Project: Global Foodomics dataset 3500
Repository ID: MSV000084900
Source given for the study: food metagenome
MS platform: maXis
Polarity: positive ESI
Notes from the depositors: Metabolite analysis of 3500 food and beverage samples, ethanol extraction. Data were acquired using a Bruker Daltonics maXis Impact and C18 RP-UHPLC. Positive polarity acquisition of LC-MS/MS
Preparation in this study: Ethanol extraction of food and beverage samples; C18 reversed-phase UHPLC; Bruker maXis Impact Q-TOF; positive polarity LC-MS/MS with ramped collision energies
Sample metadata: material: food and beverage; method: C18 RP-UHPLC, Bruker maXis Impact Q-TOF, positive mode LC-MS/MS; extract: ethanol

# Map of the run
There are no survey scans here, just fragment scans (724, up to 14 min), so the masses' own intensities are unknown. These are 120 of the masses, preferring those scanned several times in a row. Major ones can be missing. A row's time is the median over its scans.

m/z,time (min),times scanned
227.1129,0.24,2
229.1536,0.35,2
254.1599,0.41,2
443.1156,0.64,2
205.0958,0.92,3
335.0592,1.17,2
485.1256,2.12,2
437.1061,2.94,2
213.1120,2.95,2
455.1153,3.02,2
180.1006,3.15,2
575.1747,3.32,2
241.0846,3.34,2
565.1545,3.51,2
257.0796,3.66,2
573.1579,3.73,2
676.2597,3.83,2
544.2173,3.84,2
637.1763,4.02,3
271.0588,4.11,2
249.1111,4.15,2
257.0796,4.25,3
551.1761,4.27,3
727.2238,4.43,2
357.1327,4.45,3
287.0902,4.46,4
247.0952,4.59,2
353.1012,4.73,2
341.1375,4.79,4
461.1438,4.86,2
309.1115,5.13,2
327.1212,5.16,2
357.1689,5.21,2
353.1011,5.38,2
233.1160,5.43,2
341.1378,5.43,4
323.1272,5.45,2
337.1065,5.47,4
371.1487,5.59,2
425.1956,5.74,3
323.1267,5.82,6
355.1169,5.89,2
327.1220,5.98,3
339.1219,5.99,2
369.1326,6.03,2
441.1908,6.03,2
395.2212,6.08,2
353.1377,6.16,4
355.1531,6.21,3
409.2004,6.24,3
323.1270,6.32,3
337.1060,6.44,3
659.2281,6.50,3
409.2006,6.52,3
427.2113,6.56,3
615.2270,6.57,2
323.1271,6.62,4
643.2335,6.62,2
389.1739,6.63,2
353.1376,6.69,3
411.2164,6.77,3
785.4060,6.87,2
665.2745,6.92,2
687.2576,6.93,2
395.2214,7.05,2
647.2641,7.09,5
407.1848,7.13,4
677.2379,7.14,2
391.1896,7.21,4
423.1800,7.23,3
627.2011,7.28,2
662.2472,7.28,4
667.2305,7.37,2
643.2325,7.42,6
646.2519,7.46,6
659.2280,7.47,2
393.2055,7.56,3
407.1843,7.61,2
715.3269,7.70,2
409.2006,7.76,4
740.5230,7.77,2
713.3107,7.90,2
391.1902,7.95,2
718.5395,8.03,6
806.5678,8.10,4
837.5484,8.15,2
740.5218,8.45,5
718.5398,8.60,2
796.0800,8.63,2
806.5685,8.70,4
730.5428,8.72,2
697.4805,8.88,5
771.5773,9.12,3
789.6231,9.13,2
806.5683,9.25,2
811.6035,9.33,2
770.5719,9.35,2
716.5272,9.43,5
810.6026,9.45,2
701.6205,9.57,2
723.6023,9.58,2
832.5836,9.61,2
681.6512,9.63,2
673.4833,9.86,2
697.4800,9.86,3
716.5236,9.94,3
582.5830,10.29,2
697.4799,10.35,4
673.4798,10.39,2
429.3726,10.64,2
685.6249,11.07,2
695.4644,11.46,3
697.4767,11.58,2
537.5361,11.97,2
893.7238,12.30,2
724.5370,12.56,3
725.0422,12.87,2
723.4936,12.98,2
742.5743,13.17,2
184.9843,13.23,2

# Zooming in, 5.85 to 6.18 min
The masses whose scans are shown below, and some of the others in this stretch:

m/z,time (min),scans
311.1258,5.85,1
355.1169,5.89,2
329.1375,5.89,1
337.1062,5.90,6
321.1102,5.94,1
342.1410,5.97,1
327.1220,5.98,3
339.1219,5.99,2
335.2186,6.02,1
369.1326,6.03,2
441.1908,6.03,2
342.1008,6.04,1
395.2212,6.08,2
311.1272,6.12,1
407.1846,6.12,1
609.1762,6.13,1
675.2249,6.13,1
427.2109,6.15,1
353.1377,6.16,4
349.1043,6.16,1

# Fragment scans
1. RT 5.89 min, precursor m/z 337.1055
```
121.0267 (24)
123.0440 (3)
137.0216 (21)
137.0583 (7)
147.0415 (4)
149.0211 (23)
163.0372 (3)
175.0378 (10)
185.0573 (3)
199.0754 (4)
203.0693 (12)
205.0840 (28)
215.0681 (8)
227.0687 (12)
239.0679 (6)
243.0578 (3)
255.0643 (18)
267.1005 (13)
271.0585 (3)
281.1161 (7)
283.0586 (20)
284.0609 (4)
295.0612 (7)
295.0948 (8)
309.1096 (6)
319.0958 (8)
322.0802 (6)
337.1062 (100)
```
C20H17O5+; most likely C20H16O5 as [M+H]+. No structure assigned.
Candidates for C20H16O5 [M+H]+, with the chance of each:
  15% Glabrone, CC1(C)C=Cc2c(ccc(-c3coc4cc(O)ccc4c3=O)c2O)O1
  85% none of these
Fragment ions:
  337.1062 C20H17O5+ precursor
  319.0958 C20H15O4+
  309.1096 C19H17O4+
  295.0948 C18H15O4+
  283.0586 C16H11O5+
  281.1161 C18H17O3+
  271.0585 C15H11O5+
  267.1005 C17H15O3+
  255.0643 C15H11O4+
  239.0679 C15H11O3+
  227.0687 C14H11O3+
  215.0681 C13H11O3+
  205.0840 C12H13O3+
  203.0693 C12H11O3+
  199.0754 C13H11O2+
  185.0573 C12H9O2+
  175.0378 C10H7O3+
  163.0372 C9H7O3+
  149.0211 C8H5O3+
  147.0415 C9H7O2+
  137.0583 C8H9O2+
  137.0216 C7H5O3+
  123.0440 C7H7O2+
  121.0267 C7H5O2+

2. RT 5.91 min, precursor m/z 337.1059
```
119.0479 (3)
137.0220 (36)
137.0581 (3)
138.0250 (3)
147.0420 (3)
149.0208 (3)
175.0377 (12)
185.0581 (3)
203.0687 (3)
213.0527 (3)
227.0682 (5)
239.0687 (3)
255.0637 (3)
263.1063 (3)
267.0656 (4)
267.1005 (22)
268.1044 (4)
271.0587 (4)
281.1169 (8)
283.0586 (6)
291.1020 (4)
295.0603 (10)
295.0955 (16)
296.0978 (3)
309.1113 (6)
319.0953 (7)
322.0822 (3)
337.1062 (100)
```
Ion formula C20H17O5+; adduct and structure open.
Fragment ions:
  337.1062 C20H17O5+ precursor
  319.0953 C20H15O4+
  309.1113 C19H17O4+
  295.0955 C18H15O4+
  295.0603 C17H11O5+
  283.0586 C16H11O5+
  281.1169 C18H17O3+
  271.0587 C15H11O5+
  267.1005 C17H15O3+
  263.1063 C18H15O2+
  255.0637 C15H11O4+
  239.0687 C15H11O3+
  227.0682 C14H11O3+
  213.0527 C13H9O3+
  203.0687 C12H11O3+
  185.0581 C12H9O2+
  175.0377 C10H7O3+
  149.0208 C8H5O3+
  147.0420 C9H7O2+
  137.0581 C8H9O2+
  137.0220 C7H5O3+
  119.0479 C8H7O+

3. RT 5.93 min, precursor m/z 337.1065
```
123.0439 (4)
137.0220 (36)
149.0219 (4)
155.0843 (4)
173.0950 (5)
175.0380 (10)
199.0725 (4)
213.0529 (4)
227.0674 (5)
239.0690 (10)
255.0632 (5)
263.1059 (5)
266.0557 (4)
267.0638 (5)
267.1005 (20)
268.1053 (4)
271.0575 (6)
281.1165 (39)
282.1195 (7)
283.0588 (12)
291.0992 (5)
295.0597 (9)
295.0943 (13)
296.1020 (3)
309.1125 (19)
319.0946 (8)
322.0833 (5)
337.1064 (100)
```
C20H17O5+; most likely C20H16O5 as [M+H]+. No structure assigned.
Candidates for C20H16O5 [M+H]+, with the chance of each:
  11% Puerarone, CC1(C)C=Cc2cc(-c3coc4cc(O)ccc4c3=O)c(O)cc2O1
  89% none of these
Fragment ions:
  337.1064 C20H17O5+ precursor
  319.0946 C20H15O4+
  309.1125 C19H17O4+
  295.0943 C18H15O4+
  295.0597 C17H11O5+
  291.0992 C19H15O3+
  283.0588 C16H11O5+
  281.1165 C18H17O3+
  271.0575 C15H11O5+
  267.1005 C17H15O3+
  267.0638 C16H11O4+
  263.1059 C18H15O2+
  255.0632 C15H11O4+
  239.0690 C15H11O3+
  227.0674 C14H11O3+
  213.0529 C13H9O3+
  199.0725 C13H11O2+
  175.0380 C10H7O3+
  173.0950 C12H13O+
  155.0843 C12H11+
  149.0219 C8H5O3+
  137.0220 C7H5O3+
  123.0439 C7H7O2+

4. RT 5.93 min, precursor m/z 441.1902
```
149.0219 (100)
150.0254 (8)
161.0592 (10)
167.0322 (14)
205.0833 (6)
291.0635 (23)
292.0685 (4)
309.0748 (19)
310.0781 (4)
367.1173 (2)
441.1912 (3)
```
C25H29O7+; most likely C25H28O7 as [M+H]+. No structure assigned.
Fragment ions:
  441.1912 C25H29O7+ precursor
  309.0748 C18H13O5+
  205.0833 C12H13O3+
  167.0322 C8H7O4+
  161.0592 C10H9O2+
  149.0219 C8H5O3+

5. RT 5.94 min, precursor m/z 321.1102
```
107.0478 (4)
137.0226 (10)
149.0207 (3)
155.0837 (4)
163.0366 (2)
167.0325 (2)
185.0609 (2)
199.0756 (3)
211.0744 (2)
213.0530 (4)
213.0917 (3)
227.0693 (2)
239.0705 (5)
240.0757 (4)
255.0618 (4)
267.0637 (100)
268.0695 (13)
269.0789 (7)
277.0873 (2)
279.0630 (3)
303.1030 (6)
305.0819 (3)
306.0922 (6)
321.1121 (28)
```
Ion formula C20H17O4+; adduct and structure open.
Fragment ions:
  321.1121 C20H17O4+ precursor
  269.0789 C16H13O4+
  267.0637 C16H11O4+
  239.0705 C15H11O3+
  137.0226 C7H5O3+

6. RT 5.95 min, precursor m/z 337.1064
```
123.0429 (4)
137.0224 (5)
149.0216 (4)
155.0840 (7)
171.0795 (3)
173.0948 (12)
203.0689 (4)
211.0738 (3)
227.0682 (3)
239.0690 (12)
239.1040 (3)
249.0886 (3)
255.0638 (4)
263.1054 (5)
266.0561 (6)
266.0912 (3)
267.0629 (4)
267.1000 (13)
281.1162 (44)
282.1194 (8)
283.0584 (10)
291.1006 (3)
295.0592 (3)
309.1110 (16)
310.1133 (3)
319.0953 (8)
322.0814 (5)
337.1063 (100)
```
C20H17O5+; most likely C20H16O5 as [M+H]+. No structure assigned.
Candidates for C20H16O5 [M+H]+, with the chance of each:
  11% Puerarone, CC1(C)C=Cc2cc(-c3coc4cc(O)ccc4c3=O)c(O)cc2O1
  89% none of these
Fragment ions:
  337.1063 C20H17O5+ precursor
  319.0953 C20H15O4+
  309.1110 C19H17O4+
  295.0592 C17H11O5+
  291.1006 C19H15O3+
  283.0584 C16H11O5+
  281.1162 C18H17O3+
  267.1000 C17H15O3+
  267.0629 C16H11O4+
  263.1054 C18H15O2+
  255.0638 C15H11O4+
  249.0886 C17H13O2+
  239.1040 C16H15O2+
  239.0690 C15H11O3+
  227.0682 C14H11O3+
  211.0738 C14H11O2+
  203.0689 C12H11O3+
  173.0948 C12H13O+
  171.0795 C12H11O+
  155.0840 C12H11+
  149.0216 C8H5O3+
  137.0224 C7H5O3+
  123.0429 C7H7O2+

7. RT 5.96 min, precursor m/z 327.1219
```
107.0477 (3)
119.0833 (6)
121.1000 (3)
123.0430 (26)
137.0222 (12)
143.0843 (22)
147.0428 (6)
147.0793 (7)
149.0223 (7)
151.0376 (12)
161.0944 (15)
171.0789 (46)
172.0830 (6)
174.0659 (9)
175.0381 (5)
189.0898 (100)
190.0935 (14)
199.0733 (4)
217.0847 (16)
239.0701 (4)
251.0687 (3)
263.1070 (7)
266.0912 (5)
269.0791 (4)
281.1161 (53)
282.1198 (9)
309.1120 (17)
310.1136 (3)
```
C19H19O5+; most likely C19H18O5 as [M+H]+. No structure assigned.
Candidates, with the chance of each:
  25% CC1(C)C=Cc2c(ccc(CC(=O)c3ccc(O)cc3O)c2O)O1 as [M+H]+
  4% C=CC(C)(O)Cc1cc(CC(=O)c2ccc(O)cc2O)c(O)cc1O as [M+H-H2O]+
  71% none of these
Fragment ions:
  309.1120 C19H17O4+
  281.1161 C18H17O3+
  217.0847 C13H13O3+
  189.0898 C12H13O2+
  175.0381 C10H7O3+
  171.0789 C12H11O+
  161.0944 C11H13O+
  151.0376 C8H7O3+
  149.0223 C8H5O3+
  147.0793 C10H11O+
  147.0428 C9H7O2+
  143.0843 C11H11+
  137.0222 C7H5O3+
  123.0430 C7H7O2+
  119.0833 C9H11+

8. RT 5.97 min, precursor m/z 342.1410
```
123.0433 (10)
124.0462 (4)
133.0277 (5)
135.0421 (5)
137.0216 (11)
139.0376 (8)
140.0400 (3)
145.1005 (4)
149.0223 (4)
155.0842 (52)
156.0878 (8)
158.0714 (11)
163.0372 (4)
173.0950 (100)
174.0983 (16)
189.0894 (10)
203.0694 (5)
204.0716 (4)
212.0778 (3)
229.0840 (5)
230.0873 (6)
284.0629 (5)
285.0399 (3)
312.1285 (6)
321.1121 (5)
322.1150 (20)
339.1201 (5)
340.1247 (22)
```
Ion formula probably C20H21O5+. What was isolated is the M+1 isotope of that ion.

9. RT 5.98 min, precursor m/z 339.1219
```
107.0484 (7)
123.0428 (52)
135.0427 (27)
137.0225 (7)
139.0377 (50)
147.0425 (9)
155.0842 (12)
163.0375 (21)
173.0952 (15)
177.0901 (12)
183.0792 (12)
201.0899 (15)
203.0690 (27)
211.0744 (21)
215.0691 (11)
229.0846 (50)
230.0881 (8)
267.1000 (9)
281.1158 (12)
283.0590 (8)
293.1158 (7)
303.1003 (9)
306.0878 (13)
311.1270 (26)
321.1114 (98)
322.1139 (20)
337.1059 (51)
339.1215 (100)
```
Ion formula C20H19O5+; adduct and structure open.
Fragment ions:
  339.1215 C20H19O5+ precursor
  321.1114 C20H17O4+
  311.1270 C19H19O4+
  303.1003 C20H15O3+
  293.1158 C19H17O3+
  283.0590 C16H11O5+
  281.1158 C18H17O3+
  267.1000 C17H15O3+
  229.0846 C14H13O3+
  215.0691 C13H11O3+
  211.0744 C14H11O2+
  203.0690 C12H11O3+
  201.0899 C13H13O2+
  183.0792 C13H11O+
  177.0901 C11H13O2+
  173.0952 C12H13O+
  163.0375 C9H7O3+
  155.0842 C12H11+
  147.0425 C9H7O2+
  139.0377 C7H7O3+
  137.0225 C7H5O3+
  135.0427 C8H7O2+
  123.0428 C7H7O2+
  107.0484 C7H7O+

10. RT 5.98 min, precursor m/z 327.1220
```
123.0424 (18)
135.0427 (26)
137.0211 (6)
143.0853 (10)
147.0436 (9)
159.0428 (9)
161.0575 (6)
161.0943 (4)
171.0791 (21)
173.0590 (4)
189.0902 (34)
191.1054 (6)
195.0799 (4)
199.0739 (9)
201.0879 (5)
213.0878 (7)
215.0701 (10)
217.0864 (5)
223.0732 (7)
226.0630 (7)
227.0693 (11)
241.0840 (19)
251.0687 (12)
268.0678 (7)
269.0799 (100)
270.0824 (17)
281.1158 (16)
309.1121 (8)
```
Ion formula C19H19O5+; adduct and structure open.
Fragment ions:
  309.1121 C19H17O4+
  281.1158 C18H17O3+
  269.0799 C16H13O4+
  251.0687 C16H11O3+
  241.0840 C15H13O3+
  227.0693 C14H11O3+
  223.0732 C15H11O2+
  215.0701 C13H11O3+
  213.0878 C14H13O2+
  201.0879 C13H13O2+
  199.0739 C13H11O2+
  191.1054 C12H15O2+
  189.0902 C12H13O2+
  171.0791 C12H11O+
  161.0575 C10H9O2+
  159.0428 C10H7O2+
  147.0436 C9H7O2+
  143.0853 C11H11+
  137.0211 C7H5O3+
  135.0427 C8H7O2+
  123.0424 C7H7O2+

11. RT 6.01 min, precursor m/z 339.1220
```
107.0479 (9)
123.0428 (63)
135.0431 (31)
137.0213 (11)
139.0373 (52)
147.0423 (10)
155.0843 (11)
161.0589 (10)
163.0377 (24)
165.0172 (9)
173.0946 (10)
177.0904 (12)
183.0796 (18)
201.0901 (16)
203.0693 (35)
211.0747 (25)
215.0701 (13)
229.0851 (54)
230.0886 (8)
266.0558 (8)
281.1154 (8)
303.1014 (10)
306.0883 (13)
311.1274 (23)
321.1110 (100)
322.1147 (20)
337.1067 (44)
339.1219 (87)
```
Ion formula C20H19O5+; adduct and structure open.
Fragment ions:
  339.1219 C20H19O5+ precursor
  321.1110 C20H17O4+
  311.1274 C19H19O4+
  303.1014 C20H15O3+
  281.1154 C18H17O3+
  229.0851 C14H13O3+
  215.0701 C13H11O3+
  211.0747 C14H11O2+
  203.0693 C12H11O3+
  201.0901 C13H13O2+
  183.0796 C13H11O+
  177.0904 C11H13O2+
  173.0946 C12H13O+
  165.0172 C8H5O4+
  163.0377 C9H7O3+
  161.0589 C10H9O2+
  155.0843 C12H11+
  147.0423 C9H7O2+
  139.0373 C7H7O3+
  137.0213 C7H5O3+
  135.0431 C8H7O2+
  123.0428 C7H7O2+
  107.0479 C7H7O+

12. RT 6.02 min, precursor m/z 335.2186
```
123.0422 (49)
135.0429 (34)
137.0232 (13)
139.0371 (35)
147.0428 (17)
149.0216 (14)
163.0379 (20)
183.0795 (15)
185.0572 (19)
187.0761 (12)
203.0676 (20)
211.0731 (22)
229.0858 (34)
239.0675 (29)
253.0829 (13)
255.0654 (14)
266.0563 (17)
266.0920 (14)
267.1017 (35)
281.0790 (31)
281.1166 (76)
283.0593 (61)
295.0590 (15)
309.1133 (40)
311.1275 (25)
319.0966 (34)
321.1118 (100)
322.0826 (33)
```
Ion formula probably C18H32NaO4+. A better scan would help confirm this. Some main peaks are unassigned, so the spectrum may be mixed.

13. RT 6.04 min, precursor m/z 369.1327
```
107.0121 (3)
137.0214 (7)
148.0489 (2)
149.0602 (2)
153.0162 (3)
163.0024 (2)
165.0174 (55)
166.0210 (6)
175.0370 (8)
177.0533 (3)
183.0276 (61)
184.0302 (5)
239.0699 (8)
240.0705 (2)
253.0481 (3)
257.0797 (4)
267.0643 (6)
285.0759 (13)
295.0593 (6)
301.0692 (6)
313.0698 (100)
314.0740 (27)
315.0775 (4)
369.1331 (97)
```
Level 3: related to the [M+H]+ ion of Wighteone, CC(C)=CCc1c(O)cc2occ(-c3ccc(O)cc3)c(=O)c2c1O, with +CH2O (+30.0106 Da). So [M+H]+ of C21H20O6. The link is tentative.
Fragment ions:
  369.1331 C21H21O6+ precursor
  313.0698 C17H13O6+
  295.0593 C17H11O5+
  285.0759 C16H13O5+
  267.0643 C16H11O4+
  257.0797 C15H13O4+
  239.0699 C15H11O3+
  183.0276 C8H7O5+
  165.0174 C8H5O4+
  153.0162 C7H5O4+
  137.0214 C7H5O3+

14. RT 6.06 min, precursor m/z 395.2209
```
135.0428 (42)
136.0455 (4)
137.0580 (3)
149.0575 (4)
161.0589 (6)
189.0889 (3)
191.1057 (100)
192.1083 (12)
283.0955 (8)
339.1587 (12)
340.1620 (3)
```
C25H31O4+; most likely C25H30O4 as [M+H]+. No structure assigned.
Fragment ions:
  339.1587 C21H23O4+
  283.0955 C17H15O4+
  191.1057 C12H15O2+
  161.0589 C10H9O2+
  149.0575 C9H9O2+
  135.0428 C8H7O2+

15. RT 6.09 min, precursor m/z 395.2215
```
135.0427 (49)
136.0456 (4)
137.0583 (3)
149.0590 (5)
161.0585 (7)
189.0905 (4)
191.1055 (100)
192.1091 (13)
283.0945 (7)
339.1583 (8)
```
C25H31O4+; most likely C25H30O4 as [M+H]+. No structure assigned. Likely class: Isoflavonoids.
Fragment ions:
  339.1583 C21H23O4+
  283.0945 C17H15O4+
  191.1055 C12H15O2+
  161.0585 C10H9O2+
  149.0590 C9H9O2+
  135.0427 C8H7O2+

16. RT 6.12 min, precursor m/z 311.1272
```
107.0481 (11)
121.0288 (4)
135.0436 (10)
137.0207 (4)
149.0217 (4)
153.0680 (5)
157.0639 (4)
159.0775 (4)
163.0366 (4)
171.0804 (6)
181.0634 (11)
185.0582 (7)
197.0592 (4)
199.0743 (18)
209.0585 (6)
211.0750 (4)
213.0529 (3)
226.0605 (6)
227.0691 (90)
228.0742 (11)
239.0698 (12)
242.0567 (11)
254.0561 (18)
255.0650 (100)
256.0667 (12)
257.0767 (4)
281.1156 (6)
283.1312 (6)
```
C19H19O4+; most likely C19H18O4 as [M+H]+. No structure assigned.
Fragment ions:
  283.1312 C18H19O3+
  281.1156 C18H17O3+
  257.0767 C15H13O4+
  255.0650 C15H11O4+
  239.0698 C15H11O3+
  227.0691 C14H11O3+
  209.0585 C14H9O2+
  199.0743 C13H11O2+
  185.0582 C12H9O2+
  181.0634 C13H9O+
  171.0804 C12H11O+
  163.0366 C9H7O3+
  157.0639 C11H9O+
  153.0680 C12H9+
  135.0436 C8H7O2+
  107.0481 C7H7O+

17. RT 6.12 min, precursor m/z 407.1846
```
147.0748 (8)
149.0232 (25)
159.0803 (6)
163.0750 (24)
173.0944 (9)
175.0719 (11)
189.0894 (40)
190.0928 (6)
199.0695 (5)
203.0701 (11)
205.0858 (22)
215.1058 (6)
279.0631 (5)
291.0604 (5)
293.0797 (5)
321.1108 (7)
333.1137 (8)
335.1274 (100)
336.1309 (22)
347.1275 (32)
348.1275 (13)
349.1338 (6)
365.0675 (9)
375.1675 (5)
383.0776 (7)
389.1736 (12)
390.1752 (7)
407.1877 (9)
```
Ion formula C25H27O5+; adduct and structure open.
Fragment ions:
  389.1736 C25H25O4+
  347.1275 C22H19O4+
  335.1274 C21H19O4+
  321.1108 C20H17O4+
  293.0797 C18H13O4+
  291.0604 C18H11O4+
  279.0631 C17H11O4+
  215.1058 C14H15O2+
  205.0858 C12H13O3+
  203.0701 C12H11O3+
  189.0894 C12H13O2+
  173.0944 C12H13O+
  163.0750 C10H11O2+
  159.0803 C11H11O+
  149.0232 C8H5O3+

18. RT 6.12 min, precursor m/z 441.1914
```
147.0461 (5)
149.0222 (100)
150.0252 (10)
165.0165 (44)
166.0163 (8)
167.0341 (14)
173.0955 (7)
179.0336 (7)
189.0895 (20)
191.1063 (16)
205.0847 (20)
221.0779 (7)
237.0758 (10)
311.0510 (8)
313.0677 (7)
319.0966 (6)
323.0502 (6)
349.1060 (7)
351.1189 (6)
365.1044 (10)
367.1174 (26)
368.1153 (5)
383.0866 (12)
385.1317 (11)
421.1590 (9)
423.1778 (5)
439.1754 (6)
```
Ion formula probably C25H29O7+.
Fragment ions:
  423.1778 C25H27O6+
  367.1174 C21H19O6+
  351.1189 C21H19O5+
  313.0677 C17H13O6+
  311.0510 C17H11O6+
  237.0758 C12H13O5+
  221.0779 C12H13O4+
  205.0847 C12H13O3+
  191.1063 C12H15O2+
  189.0895 C12H13O2+
  179.0336 C9H7O4+
  173.0955 C12H13O+
  165.0165 C8H5O4+
  149.0222 C8H5O3+

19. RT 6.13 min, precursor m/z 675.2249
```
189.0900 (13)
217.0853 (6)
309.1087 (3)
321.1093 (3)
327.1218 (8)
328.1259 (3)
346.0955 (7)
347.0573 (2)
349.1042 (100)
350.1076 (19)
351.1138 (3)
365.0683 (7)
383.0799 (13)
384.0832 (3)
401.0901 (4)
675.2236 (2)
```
Ion formula probably C38H36NaO10+. Another ion of the same compound would help confirm this.
Fragment ions:
  327.1218 C19H19O5+
  217.0853 C13H13O3+
  189.0900 C12H13O2+

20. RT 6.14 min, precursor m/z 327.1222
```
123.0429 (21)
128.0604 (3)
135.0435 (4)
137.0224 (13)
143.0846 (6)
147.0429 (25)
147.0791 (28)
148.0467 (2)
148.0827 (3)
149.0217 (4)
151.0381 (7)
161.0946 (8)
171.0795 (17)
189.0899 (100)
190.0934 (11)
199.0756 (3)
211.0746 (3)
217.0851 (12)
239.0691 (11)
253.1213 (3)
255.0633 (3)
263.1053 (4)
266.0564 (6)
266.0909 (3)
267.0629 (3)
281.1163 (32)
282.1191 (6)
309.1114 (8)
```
Ion formula C19H19O5+; adduct and structure open.
Fragment ions:
  309.1114 C19H17O4+
  281.1163 C18H17O3+
  263.1053 C18H15O2+
  239.0691 C15H11O3+
  217.0851 C13H13O3+
  189.0899 C12H13O2+
  171.0795 C12H11O+
  161.0946 C11H13O+
  151.0381 C8H7O3+
  149.0217 C8H5O3+
  147.0791 C10H11O+
  147.0429 C9H7O2+
  143.0846 C11H11+
  137.0224 C7H5O3+
  123.0429 C7H7O2+

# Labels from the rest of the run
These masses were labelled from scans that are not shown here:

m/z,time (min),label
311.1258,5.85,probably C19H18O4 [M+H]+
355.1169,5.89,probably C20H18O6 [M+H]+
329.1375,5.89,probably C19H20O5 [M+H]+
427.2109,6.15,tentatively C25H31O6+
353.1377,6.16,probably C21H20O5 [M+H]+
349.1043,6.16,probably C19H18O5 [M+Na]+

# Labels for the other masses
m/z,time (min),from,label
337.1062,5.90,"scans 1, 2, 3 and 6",probably C20H16O5 [M+H]+
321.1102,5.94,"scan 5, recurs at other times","C20H17O4+ (perhaps background, or a peak's tail)"
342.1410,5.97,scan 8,perhaps an isotope peak of C20H21O5+
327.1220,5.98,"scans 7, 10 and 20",probably C19H18O5 [M+H]+
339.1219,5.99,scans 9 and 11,C20H19O5+
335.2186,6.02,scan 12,tentatively C18H32NaO4+ (the spectrum may be mixed)
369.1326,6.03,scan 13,probably C21H20O6 [M+H]+
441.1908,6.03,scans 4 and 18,probably C25H28O7 [M+H]+
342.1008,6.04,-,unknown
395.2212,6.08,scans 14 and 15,probably C25H30O4 [M+H]+
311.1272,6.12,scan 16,probably C19H18O4 [M+H]+
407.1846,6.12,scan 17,C25H27O5+
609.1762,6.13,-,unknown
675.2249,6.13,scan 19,tentatively C38H36NaO10+